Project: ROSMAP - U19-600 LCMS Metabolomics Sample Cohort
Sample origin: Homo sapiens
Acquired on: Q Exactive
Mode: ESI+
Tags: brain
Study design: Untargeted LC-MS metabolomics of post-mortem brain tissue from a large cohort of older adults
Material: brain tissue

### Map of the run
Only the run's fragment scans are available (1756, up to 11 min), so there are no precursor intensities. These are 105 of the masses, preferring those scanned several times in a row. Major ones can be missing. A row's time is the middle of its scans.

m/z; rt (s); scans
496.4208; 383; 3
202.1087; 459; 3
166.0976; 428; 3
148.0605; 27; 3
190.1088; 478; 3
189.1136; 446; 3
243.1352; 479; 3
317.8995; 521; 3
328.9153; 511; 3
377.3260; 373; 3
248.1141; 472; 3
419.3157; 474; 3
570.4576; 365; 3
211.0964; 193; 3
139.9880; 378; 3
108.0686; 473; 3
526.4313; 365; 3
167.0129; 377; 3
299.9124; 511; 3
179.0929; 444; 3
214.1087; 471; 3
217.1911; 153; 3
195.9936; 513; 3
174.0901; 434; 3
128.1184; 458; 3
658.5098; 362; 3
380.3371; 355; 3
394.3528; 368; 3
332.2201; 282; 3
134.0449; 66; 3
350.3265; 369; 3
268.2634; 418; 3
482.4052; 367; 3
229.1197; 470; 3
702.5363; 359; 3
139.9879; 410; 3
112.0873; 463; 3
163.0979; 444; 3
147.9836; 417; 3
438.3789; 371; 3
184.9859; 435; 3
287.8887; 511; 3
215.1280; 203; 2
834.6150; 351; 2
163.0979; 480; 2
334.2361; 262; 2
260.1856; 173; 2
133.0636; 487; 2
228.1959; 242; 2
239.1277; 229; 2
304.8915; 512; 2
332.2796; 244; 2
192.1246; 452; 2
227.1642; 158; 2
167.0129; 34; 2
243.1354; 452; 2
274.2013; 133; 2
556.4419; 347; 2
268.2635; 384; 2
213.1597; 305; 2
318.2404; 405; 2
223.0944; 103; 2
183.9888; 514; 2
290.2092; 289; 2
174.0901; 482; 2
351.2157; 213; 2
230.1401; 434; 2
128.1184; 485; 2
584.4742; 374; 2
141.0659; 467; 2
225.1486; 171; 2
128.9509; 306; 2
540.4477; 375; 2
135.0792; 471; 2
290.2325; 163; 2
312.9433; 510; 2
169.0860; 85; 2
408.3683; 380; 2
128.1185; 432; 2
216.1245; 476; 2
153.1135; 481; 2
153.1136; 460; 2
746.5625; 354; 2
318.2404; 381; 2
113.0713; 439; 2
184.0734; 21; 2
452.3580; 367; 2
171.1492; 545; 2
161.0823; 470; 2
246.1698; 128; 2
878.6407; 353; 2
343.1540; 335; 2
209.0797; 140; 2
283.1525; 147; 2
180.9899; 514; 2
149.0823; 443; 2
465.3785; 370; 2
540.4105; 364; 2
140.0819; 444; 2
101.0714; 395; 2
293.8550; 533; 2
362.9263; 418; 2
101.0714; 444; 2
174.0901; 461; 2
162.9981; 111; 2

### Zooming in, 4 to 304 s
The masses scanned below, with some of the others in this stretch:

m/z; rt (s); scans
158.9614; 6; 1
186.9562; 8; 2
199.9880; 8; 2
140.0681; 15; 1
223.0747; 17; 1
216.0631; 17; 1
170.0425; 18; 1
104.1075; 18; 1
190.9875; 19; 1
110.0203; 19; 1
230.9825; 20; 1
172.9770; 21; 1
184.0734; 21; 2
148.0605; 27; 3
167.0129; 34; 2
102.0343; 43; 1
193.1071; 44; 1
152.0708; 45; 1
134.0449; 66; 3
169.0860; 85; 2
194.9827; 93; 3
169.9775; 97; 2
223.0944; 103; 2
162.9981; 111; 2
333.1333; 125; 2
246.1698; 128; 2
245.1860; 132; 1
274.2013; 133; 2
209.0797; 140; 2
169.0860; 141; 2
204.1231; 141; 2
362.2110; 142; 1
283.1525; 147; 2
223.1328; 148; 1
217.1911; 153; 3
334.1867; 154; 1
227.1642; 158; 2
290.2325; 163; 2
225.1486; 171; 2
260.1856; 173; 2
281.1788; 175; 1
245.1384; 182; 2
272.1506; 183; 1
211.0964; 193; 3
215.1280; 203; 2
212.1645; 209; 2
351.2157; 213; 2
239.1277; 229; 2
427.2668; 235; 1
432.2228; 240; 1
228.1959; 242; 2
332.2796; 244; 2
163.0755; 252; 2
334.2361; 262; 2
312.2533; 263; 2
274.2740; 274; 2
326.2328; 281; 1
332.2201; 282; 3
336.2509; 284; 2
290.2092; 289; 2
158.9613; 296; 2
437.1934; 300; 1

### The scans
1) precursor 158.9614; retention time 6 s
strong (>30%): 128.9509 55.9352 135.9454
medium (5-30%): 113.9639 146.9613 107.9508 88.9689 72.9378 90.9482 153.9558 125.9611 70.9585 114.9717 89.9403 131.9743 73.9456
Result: Reads as salt cluster ion.

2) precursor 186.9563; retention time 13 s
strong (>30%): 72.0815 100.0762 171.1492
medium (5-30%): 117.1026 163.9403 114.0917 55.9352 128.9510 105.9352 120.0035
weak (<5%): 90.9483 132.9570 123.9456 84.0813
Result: Reads as inorganic or metal-containing ion. This scan alone may not settle the call.

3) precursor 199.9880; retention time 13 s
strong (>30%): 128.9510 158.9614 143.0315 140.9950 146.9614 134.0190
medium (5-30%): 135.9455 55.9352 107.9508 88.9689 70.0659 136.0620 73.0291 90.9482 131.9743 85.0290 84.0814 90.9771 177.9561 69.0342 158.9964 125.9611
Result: Reads as inorganic or metal-containing ion. This scan alone may not settle the call.

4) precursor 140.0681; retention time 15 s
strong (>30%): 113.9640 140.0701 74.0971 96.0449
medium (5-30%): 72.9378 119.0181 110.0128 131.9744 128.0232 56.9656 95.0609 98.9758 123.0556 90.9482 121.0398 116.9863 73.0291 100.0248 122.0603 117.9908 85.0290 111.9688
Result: Reads as inorganic or metal-containing ion. This scan alone may not settle the call.

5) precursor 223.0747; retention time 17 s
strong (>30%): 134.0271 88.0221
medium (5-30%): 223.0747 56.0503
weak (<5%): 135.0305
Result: Likely Cystathionine, NC(CCSCC(N)C(=O)O)C(=O)O (C7H14N2O4S, [M+H]+). Likely class: Carboxylic acids and derivatives.
Candidates for C7H14N2O4S [M+H]+, with the chance of each:
  Cystathionine, NC(CCSCC(N)C(=O)O)C(=O)O: 0.88
  none of these: 0.12
Peak formulas, by exact mass:
  56.0503 = C3H6N+
  88.0221 = C3H6NS+
  134.0271 = C4H8NO2S+ loss of C3H7NO2
  223.0747 = C7H15N2O4S+ (precursor)

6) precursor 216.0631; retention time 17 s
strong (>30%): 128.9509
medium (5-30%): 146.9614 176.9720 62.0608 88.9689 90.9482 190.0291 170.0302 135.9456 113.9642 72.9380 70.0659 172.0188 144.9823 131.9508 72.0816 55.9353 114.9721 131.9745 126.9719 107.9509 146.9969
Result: Best ion formula, uncertain: C5H15NO6P+. This scan alone may not settle the call. Much of the strong signal is not assigned to this ion.

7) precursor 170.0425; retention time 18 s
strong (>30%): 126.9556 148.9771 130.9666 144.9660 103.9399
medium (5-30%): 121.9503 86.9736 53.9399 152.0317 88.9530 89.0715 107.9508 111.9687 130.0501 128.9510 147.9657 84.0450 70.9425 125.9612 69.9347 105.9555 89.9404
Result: Ion C5H9NNaO4+, likely [M+Na]+ of C5H9NO4; structure open. Much of the strong signal is not assigned to this ion.

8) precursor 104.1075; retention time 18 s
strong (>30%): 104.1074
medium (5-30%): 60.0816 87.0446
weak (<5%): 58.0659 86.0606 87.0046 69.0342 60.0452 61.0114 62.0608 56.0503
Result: Best structure, with high confidence: Choline, C[N+](C)(C)CCO (C5H14NO, [M]+).

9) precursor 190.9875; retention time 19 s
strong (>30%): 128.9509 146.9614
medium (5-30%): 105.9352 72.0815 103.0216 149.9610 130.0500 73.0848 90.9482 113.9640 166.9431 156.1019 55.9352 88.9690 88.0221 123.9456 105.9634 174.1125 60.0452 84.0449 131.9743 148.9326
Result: Reads as inorganic or metal-containing ion.

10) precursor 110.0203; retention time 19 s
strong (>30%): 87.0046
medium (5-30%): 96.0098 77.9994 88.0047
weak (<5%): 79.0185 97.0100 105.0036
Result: Reads as inorganic or metal-containing ion. This scan alone may not settle the call.

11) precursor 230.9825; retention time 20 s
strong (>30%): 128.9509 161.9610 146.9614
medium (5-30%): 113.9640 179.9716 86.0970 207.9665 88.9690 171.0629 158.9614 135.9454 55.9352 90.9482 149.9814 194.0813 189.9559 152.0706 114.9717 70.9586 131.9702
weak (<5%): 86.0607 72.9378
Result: Reads as inorganic or metal-containing ion.

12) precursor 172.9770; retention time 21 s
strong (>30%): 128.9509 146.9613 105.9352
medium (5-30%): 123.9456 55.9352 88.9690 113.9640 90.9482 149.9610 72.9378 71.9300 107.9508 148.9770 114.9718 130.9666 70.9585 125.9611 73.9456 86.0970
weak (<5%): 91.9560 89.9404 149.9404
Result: Reads as inorganic or metal-containing ion.

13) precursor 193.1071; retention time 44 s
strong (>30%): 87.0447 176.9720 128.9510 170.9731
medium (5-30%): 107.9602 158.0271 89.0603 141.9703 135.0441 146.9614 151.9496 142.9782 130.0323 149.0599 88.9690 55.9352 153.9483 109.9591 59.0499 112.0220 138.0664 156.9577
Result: Best ion formula, uncertain: C8H17O5+. Much of the strong signal is not assigned to this ion.

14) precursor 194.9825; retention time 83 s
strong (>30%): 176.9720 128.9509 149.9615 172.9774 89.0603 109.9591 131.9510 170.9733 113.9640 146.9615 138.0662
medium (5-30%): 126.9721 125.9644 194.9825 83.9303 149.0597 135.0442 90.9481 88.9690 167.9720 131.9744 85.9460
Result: Reads as inorganic or metal-containing ion.

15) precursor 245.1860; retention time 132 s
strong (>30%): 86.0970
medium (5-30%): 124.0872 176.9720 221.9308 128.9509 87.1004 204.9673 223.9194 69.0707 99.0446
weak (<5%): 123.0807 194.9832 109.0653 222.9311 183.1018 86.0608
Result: Ion C12H25N2O3+, likely [M+H]+ of C12H24N2O3; structure open. Likely class: Carboxylic acids and derivatives.
Candidates for C12H24N2O3 [M+H]+, with the chance of each:
  Leucylleucine, CC(C)CC(N)C(=O)NC(CC(C)C)C(=O)O: 0.07
  H-Leu-Ile-OH, CCC(C)C(NC(=O)C(N)CC(C)C)C(=O)O: 0.05
  none of these: 0.88
Peak formulas, by exact mass:
  69.0707 = C5H9+
  86.0608 = C4H8NO+
  86.0970 = C5H12N+
  99.0446 = C5H7O2+
  109.0653 = C7H9O+
  123.0807 = C8H11O+

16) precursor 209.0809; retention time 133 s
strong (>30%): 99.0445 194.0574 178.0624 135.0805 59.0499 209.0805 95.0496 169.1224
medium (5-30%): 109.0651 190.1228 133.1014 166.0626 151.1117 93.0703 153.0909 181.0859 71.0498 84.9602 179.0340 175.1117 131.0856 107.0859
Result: Ion formula C11H13O4+; adduct and structure open.
Peak formulas, by exact mass:
  59.0499 = C3H7O+
  71.0498 = C4H7O+
  93.0703 = C7H9+
  95.0496 = C6H7O+
  99.0445 = C5H7O2+
  107.0859 = C8H11+
  109.0651 = C7H9O+
  131.0856 = C10H11+ loss of CH2O4
  135.0805 = C9H11O+ loss of C2H2O3
  153.0909 = C9H13O2+ loss of C2O2
  166.0626 = C9H10O3+•
  178.0624 = C10H10O3+•
  179.0340 = C9H7O4+ loss of C2H6
  181.0859 = C10H13O3+ loss of CO
  194.0574 = C10H10O4+•
  209.0805 = C11H13O4+ (precursor)

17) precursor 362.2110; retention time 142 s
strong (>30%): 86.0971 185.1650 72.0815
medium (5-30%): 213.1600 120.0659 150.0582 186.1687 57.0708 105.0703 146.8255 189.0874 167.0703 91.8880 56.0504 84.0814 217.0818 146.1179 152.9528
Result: Ion C16H32N3O4S+, likely [M+H]+ of C16H31N3O4S; structure open. Likely class: Polypeptides.
Candidates for C16H31N3O4S [M+H]+, with the chance of each:
  Ile-Val-Met, CCC(C)C(N)C(=O)NC(C(=O)NC(CCSC)C(=O)O)C(C)C: 0.19
  Leu-Val-Met, CSCCC(NC(=O)C(NC(=O)C(N)CC(C)C)C(C)C)C(=O)O: 0.05
  Val-Ile-Met, CCC(C)C(NC(=O)C(N)C(C)C)C(=O)NC(CCSC)C(=O)O: 0.04
  none of these: 0.72
Peak formulas, by exact mass:
  56.0504 = C3H6N+
  57.0708 = C4H9+
  72.0815 = C4H10N+
  84.0814 = C5H10N+
  86.0971 = C5H12N+
  105.0703 = C8H9+
  120.0659 = C4H10NO3+
  146.1179 = C7H16NO2+
  150.0582 = C5H12NO2S+
  167.0703 = C9H11O3+
  185.1650 = C10H21N2O+
  189.0874 = C7H13N2O4+
  213.1600 = C11H21N2O2+

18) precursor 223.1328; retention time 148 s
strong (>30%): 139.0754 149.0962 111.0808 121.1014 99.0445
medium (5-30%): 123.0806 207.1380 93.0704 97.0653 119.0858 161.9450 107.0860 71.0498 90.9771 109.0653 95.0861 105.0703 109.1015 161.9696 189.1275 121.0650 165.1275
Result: Ion C13H19O3+, likely [M+H]+ of C13H18O3; structure open.
Peak formulas, by exact mass:
  71.0498 = C4H7O+
  93.0704 = C7H9+
  95.0861 = C7H11+
  97.0653 = C6H9O+
  99.0445 = C5H7O2+
  105.0703 = C8H9+
  107.0860 = C8H11+
  109.0653 = C7H9O+
  109.1015 = C8H13+
  111.0808 = C7H11O+
  119.0858 = C9H11+
  121.0650 = C8H9O+
  121.1014 = C9H13+
  123.0806 = C8H11O+
  139.0754 = C8H11O2+ loss of C5H8O
  149.0962 = C10H13O+ loss of C3H6O2
  165.1275 = C11H17O+ loss of C2H2O2

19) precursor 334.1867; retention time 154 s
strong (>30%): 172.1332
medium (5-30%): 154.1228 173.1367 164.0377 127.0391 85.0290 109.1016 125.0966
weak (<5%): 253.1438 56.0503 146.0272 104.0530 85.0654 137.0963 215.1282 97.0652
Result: Ion C15H28NO7+, likely [M+H]+ of C15H27NO7; structure open.
Peak formulas, by exact mass:
  56.0503 = C3H6N+
  85.0290 = C4H5O2+
  85.0654 = C5H9O+
  97.0652 = C6H9O+
  109.1016 = C8H13+
  125.0966 = C8H13O+
  127.0391 = C6H7O3+
  137.0963 = C9H13O+
  154.1228 = C9H16NO+
  172.1332 = C9H18NO2+
  215.1282 = C11H19O4+
  253.1438 = C14H21O4+

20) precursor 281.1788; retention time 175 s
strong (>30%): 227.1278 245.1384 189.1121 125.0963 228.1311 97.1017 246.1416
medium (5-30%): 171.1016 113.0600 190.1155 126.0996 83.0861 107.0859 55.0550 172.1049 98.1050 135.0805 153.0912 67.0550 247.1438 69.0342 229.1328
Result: Ion C12H26NO6+, likely [M+NH4]+ of C12H22O6; structure open. The selected precursor is its M+1 isotope peak.

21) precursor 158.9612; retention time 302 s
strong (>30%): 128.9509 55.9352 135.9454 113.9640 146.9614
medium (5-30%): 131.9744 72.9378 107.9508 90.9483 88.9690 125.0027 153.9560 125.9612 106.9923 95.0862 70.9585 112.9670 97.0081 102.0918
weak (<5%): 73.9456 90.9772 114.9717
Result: Reads as inorganic or metal-containing ion.

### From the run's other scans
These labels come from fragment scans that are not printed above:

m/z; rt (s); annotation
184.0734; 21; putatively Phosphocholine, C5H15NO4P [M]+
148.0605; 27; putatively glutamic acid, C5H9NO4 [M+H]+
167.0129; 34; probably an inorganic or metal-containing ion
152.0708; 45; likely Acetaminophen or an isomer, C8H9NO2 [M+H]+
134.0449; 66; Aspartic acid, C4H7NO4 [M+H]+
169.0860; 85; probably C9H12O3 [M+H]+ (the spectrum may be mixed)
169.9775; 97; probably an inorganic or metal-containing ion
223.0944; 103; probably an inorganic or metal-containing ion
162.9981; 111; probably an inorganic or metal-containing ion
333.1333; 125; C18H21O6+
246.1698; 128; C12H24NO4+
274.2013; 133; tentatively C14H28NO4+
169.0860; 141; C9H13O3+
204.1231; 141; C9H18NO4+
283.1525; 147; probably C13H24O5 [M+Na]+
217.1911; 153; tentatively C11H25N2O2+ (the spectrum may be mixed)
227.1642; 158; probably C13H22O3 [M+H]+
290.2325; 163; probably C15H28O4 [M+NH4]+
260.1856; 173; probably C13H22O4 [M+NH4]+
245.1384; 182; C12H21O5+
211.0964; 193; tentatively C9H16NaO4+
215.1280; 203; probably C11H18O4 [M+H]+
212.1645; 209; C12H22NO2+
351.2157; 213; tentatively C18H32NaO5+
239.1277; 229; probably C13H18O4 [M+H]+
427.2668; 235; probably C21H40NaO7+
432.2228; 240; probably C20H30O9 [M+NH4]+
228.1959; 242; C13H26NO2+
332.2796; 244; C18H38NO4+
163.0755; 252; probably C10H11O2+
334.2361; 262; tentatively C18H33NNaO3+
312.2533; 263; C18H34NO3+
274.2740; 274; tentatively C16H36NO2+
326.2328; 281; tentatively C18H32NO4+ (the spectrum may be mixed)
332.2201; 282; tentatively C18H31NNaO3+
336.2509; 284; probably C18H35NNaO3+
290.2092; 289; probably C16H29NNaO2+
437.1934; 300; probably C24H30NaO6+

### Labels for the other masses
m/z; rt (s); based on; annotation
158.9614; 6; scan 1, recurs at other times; probably a salt cluster ion (perhaps background, or a peak's tail)
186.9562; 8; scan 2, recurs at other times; probably an inorganic or metal-containing ion (perhaps background, or a peak's tail)
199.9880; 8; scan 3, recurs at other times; probably an inorganic or metal-containing ion (perhaps background, or a peak's tail)
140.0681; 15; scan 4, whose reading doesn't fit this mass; unlabelled
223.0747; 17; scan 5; likely Cystathionine, C7H14N2O4S [M+H]+
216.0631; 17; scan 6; tentatively C5H15NO6P+ (the spectrum may be mixed)
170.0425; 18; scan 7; probably C5H9NO4 [M+Na]+ (the spectrum may be mixed)
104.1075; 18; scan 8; likely Choline, C5H14NO [M]+
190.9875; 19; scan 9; probably an inorganic or metal-containing ion
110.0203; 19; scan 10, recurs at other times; probably an inorganic or metal-containing ion (perhaps background, or a peak's tail)
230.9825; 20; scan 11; probably an inorganic or metal-containing ion
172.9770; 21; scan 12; probably an inorganic or metal-containing ion
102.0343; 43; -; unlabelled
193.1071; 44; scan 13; tentatively C8H17O5+ (the spectrum may be mixed)
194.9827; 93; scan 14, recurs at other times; probably an inorganic or metal-containing ion (perhaps background, or a peak's tail)
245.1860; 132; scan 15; probably C12H24N2O3 [M+H]+
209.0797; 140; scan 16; C11H13O4+
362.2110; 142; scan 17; probably C16H31N3O4S [M+H]+
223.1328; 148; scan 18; probably C13H18O3 [M+H]+
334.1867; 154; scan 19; probably C15H27NO7 [M+H]+
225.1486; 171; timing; probably [M+H-H2O]+ of the molecule that gives 260.1856 (C13H22O4)
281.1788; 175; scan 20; perhaps an isotope peak of C12H26NO6+
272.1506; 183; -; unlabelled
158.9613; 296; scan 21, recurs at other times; probably an inorganic or metal-containing ion (perhaps background, or a peak's tail)

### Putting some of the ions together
- At 173 s, 2 masses probably come from one molecule, C13H22O4: 260.1856 [M+NH4]+ and 225.1486 [M+H-H2O]+.